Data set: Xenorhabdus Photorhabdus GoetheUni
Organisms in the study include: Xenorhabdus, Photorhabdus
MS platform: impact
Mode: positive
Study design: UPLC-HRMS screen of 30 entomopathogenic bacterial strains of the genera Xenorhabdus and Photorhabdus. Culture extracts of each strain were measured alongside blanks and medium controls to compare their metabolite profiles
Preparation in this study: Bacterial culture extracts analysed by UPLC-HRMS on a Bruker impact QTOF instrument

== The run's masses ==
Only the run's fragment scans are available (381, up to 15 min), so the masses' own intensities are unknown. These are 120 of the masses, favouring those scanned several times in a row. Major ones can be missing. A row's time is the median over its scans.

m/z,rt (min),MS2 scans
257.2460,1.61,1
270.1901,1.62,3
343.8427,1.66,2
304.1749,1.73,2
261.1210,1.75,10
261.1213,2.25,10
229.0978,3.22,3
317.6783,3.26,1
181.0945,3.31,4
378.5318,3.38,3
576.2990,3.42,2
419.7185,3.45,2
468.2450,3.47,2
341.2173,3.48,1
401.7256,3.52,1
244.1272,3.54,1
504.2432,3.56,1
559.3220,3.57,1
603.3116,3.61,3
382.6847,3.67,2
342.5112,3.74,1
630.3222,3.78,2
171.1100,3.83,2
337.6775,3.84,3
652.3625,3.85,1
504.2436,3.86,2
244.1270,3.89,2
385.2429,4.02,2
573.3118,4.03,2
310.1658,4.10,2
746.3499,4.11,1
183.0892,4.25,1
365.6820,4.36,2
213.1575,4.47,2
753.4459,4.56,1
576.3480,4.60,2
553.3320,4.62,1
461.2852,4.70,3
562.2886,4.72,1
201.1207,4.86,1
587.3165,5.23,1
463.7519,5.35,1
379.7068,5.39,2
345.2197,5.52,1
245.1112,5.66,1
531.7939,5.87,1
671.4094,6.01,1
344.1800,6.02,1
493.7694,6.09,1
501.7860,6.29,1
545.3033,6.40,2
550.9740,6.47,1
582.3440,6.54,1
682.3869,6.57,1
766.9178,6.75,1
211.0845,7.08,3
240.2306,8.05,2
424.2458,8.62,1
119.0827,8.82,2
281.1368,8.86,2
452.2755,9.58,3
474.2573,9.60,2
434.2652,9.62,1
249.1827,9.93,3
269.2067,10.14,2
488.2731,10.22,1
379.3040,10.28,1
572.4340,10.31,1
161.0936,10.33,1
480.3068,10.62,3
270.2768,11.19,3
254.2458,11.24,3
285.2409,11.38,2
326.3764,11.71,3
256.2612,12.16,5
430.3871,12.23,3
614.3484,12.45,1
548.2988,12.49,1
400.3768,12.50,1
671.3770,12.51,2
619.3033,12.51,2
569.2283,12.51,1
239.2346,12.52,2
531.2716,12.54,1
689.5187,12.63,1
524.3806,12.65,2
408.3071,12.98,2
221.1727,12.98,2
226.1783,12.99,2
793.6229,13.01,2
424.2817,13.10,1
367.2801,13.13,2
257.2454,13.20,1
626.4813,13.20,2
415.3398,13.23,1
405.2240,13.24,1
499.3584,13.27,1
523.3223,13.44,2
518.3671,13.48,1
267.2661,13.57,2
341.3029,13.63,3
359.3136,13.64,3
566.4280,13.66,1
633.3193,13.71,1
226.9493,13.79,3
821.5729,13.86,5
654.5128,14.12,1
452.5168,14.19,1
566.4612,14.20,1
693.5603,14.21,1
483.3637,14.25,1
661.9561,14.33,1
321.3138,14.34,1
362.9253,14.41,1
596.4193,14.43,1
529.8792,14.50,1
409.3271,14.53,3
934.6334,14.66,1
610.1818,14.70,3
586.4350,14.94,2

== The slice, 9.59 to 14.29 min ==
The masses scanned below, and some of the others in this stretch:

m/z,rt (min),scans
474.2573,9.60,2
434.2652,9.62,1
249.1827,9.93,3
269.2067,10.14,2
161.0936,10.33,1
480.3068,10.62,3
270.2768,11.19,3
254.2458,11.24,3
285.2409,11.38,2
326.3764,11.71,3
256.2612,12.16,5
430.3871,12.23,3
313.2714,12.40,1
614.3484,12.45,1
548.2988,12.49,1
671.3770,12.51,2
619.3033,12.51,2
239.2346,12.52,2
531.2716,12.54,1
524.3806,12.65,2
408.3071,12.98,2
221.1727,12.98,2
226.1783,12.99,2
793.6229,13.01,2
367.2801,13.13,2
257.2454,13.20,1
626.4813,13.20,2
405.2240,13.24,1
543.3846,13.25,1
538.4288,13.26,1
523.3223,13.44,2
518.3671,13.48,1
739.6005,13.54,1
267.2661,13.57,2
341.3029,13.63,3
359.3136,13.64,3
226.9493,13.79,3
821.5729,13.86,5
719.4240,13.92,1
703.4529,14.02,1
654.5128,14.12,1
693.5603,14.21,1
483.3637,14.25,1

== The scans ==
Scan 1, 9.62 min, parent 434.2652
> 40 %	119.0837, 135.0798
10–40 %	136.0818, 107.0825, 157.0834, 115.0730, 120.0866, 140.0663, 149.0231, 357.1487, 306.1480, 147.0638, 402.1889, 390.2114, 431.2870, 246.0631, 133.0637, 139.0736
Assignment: Tentatively the lipid LPE 16:1 (C21H42NO7P, [M+H-H2O]+). This ion alone may not settle the call. Confidence 0.56.
Peak formulas, by exact mass:
115.0730: C6H11O2+
119.0837: C9H11+
133.0637: C9H9O+
135.0798: C9H11O+
139.0736: C8H11O2+
149.0231: C8H5O3+
157.0834: C8H13O3+

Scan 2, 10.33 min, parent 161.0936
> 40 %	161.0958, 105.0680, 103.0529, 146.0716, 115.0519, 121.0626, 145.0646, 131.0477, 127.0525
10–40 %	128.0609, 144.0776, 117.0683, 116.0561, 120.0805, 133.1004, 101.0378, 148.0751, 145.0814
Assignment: Precursor loses C2H6O to 115.0519. Candidate ion formulas, none certain: C11H13O+, score 0.61. If C11H13O+: fragment formulas: 145.0646 C10H9O+, 133.1004 C10H13+, 131.0477 C9H7O+, 127.0525 C10H7+, 121.0626 C8H9O+, 117.0683 C9H9+, 115.0519 C9H7+, 105.0680 C8H9+, 103.0529 C8H7+, 101.0378 C8H5+. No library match.

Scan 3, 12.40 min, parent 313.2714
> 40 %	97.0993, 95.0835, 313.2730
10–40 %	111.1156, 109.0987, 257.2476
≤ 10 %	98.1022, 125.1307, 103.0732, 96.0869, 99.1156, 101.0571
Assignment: Composition C19H37O3+; not identified further. Confidence 1.00.
Peak formulas, by exact mass:
95.0835: C7H11+
97.0993: C7H13+
99.1156: C7H15+
103.0732: C5H11O2+
109.0987: C8H13+
111.1156: C8H15+
125.1307: C9H17+
257.2476: C16H33O2+
313.2730: C19H37O3+ precursor

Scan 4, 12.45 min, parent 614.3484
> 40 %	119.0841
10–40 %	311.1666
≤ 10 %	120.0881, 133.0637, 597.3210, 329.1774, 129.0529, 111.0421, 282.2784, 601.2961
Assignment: No confident formula. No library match.

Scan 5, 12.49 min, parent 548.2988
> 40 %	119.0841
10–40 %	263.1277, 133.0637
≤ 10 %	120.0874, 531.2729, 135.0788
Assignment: The ion is best explained as C22H42N7O9+.
Peak formulas, by exact mass:
119.0841: C9H11+
133.0637: C9H9O+
135.0788: C9H11O+
531.2729: C22H39N6O9+

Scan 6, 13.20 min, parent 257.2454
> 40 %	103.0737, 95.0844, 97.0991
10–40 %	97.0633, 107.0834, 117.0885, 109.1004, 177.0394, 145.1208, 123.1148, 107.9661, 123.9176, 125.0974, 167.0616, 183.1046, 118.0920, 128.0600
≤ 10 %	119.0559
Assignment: Composition C16H33O2+; not identified further. Confidence 0.98. Class: Fatty Acyls.
Candidates for C16H32O2 [M+H]+, with the chance of each:
Methyl pentadecanoate, CCCCCCCCCCCCCCC(=O)OC, p=46%
not listed, p=54%
Peak formulas, by exact mass:
95.0844: C7H11+
97.0633: C6H9O+
97.0991: C7H13+
103.0737: C5H11O2+
107.0834: C8H11+
109.1004: C8H13+
117.0885: C6H13O2+
123.1148: C9H15+
145.1208: C8H17O2+

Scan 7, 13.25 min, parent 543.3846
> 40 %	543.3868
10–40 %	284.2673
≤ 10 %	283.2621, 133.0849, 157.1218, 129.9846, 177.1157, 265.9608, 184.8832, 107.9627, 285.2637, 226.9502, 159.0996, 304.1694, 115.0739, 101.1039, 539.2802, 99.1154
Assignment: Tentatively CCCCCCCCCCCCCCCC(=O)OCCOCCOCCOCCOCCOCCO or a related isomer (C28H56O8, [M+Na]+). Confidence 0.67. Class: Fatty Acyls. This ion alone may not settle the call.
Peak formulas, by exact mass:
99.1154: C7H15+
115.0739: C6H11O2+
157.1218: C9H17O2+
159.0996: C8H15O3+
283.2621: C18H35O2+
543.3868: C28H56NaO8+ precursor

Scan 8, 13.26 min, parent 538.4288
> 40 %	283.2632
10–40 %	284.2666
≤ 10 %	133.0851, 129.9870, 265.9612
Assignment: Appears at about the same time as scan 7, and the two masses fit one molecule, C28H56O8, as [M+Na]+ there and [M+NH4]+ here. [M+NH4]+ of C28H56O8; probably CCCCCCCCCCCCCCCC(=O)OCCOCCOCCOCCOCCOCCO or a near isomer. Confidence 0.70. Class: Fatty Acyls.
Peak formulas, by exact mass:
283.2632: C18H35O2+

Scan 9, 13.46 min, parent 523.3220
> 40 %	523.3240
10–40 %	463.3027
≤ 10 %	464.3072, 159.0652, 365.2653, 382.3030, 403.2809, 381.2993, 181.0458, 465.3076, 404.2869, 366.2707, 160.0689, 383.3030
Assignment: Tentatively 2,3-diacetyloxypropyl 12-acetyloxyoctadecanoate, CCCCCCC(CCCCCCCCCCC(=O)OCC(COC(C)=O)OC(C)=O)OC(C)=O or a related isomer (C27H48O8, [M+Na]+). Confidence 0.51.
Candidates for C27H48O8 [M+Na]+, with the chance of each:
2,3-diacetyloxypropyl 12-acetyloxyoctadecanoate, CCCCCCC(CCCCCCCCCCC(=O)OCC(COC(C)=O)OC(C)=O)OC(C)=O, p=37%
1,3-diacetyloxypropan-2-yl 12-acetyloxyoctadecanoate, CCCCCCC(CCCCCCCCCCC(=O)OC(COC(C)=O)COC(C)=O)OC(C)=O, p=7%
CCCCCCCC(CCCCCCCCCC(=O)OCC(COC(C)=O)OC(C)=O)OC(C)=O, p=6%
2,3-diacetyloxypropyl 3-acetyloxyoctadecanoate, CCCCCCCCCCCCCCCC(CC(=O)OCC(COC(C)=O)OC(C)=O)OC(C)=O, p=3%
not listed, p=47%
Peak formulas, by exact mass:
159.0652: C7H11O4+
381.2993: C23H41O4+
523.3240: C27H48NaO8+ precursor

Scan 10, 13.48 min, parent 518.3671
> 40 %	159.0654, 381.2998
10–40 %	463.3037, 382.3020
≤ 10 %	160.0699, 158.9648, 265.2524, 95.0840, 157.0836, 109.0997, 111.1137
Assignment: Comes out with scan 9, and together they fit one molecule, C27H48O8, as [M+Na]+ there and [M+NH4]+ here. That would make the ion C27H52NO8+.
Peak formulas, by exact mass:
95.0840: C7H11+
157.0836: C8H13O3+
159.0654: C7H11O4+
265.2524: C18H33O+

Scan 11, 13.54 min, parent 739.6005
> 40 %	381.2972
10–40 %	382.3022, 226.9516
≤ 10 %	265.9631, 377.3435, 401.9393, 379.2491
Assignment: Probably MG 18:0, C21H42O4, as [2M+Na]+. This ion alone may not settle the call. Confidence 0.84.

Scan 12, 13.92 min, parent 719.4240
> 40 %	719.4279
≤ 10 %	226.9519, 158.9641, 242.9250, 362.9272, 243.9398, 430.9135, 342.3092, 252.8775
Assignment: Tentative composition C42H64KO7+. This ion alone may not settle the call.

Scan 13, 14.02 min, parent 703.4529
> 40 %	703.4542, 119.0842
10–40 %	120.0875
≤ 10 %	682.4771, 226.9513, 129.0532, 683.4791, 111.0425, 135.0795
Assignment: Tentative composition C42H64NaO7+. This ion alone may not settle the call. Confidence 0.69.
Peak formulas, by exact mass:
119.0842: C9H11+
129.0532: C6H9O3+
703.4542: C42H64NaO7+ precursor

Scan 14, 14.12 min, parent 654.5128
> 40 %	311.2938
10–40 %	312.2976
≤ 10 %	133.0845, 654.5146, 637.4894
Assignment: [M+NH4]+ of C34H68O10; probably CCCCCCCCCCCCCCCCCC(=O)OCCOCCOCCOCCOCCOCCOCCOCCO or a near isomer. Confidence 0.73. Class: Fatty Acyls.
Peak formulas, by exact mass:
311.2938: C20H39O2+
637.4894: C34H69O10+
654.5146: C34H72NO10+ precursor

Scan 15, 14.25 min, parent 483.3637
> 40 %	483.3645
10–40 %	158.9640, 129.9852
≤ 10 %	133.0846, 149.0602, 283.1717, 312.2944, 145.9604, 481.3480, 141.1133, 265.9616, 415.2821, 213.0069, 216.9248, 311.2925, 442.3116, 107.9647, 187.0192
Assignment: No confident formula. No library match.

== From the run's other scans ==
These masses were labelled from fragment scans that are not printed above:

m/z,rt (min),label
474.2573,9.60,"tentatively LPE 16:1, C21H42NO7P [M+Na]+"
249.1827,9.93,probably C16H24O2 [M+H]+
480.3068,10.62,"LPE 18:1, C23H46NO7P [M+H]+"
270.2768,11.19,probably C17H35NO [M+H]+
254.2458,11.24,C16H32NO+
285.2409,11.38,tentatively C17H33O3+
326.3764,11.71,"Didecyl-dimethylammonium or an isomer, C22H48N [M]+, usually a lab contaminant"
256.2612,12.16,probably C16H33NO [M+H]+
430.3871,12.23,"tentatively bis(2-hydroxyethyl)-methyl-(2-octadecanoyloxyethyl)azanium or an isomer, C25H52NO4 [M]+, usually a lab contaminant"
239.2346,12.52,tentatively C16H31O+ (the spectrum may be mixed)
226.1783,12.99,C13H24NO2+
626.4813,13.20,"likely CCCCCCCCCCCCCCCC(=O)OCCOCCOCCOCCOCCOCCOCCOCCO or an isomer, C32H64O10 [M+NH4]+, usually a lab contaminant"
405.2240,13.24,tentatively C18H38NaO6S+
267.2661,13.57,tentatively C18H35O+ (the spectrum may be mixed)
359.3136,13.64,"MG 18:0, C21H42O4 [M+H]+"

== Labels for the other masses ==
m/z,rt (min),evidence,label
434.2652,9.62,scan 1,"tentatively LPE 16:1, C21H42NO7P [M+H-H2O]+"
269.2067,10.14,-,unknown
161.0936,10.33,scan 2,unknown
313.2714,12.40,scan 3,C19H37O3+
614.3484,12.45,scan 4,unknown
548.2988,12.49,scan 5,C22H42N7O9+
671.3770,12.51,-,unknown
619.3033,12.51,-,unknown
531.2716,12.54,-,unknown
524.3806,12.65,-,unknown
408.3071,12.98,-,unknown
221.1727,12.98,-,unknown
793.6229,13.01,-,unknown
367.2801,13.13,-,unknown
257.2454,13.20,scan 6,C16H33O2+
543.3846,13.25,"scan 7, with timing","probably [M+Na]+ of the molecule that gives 538.4288 (likely CCCCCCCCCCCCCCCC(=O)OCCOCCOCCOCCOCCOCCO or an isomer), usually a lab contaminant"
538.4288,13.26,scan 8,"likely CCCCCCCCCCCCCCCC(=O)OCCOCCOCCOCCOCCOCCO or an isomer, C28H56O8 [M+NH4]+, usually a lab contaminant"
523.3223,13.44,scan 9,"tentatively 2,3-diacetyloxypropyl 12-acetyloxyoctadecanoate or an isomer, C27H48O8 [M+Na]+"
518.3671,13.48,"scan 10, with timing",probably [M+NH4]+ of the molecule that gives 523.3223 (C27H48O8)
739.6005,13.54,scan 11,"likely MG 18:0, C21H42O4 [2M+Na]+"
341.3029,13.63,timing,probably [M+H-H2O]+ of the molecule that gives 359.3136 (MG 18:0)
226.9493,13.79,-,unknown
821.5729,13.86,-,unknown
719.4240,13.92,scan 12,tentatively C42H64KO7+
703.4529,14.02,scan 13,tentatively C42H64NaO7+
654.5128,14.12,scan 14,"likely CCCCCCCCCCCCCCCCCC(=O)OCCOCCOCCOCCOCCOCCOCCOCCO or an isomer, C34H68O10 [M+NH4]+, usually a lab contaminant"
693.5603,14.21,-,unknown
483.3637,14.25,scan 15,unknown

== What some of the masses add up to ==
- At 13.26 min, 2 masses probably come from one molecule, likely CCCCCCCCCCCCCCCC(=O)OCCOCCOCCOCCOCCOCCO or an isomer (C28H56O8), usually a lab contaminant: 538.4288 [M+NH4]+ and 543.3846 [M+Na]+.
- At 13.44 min, 2 masses probably come from one molecule, tentatively 2,3-diacetyloxypropyl 12-acetyloxyoctadecanoate or an isomer (C27H48O8): 523.3223 [M+Na]+ and 518.3671 [M+NH4]+.
- At 13.64 min, 2 masses probably come from one molecule, MG 18:0 (C21H42O4): 359.3136 [M+H]+ and 341.3029 [M+H-H2O]+.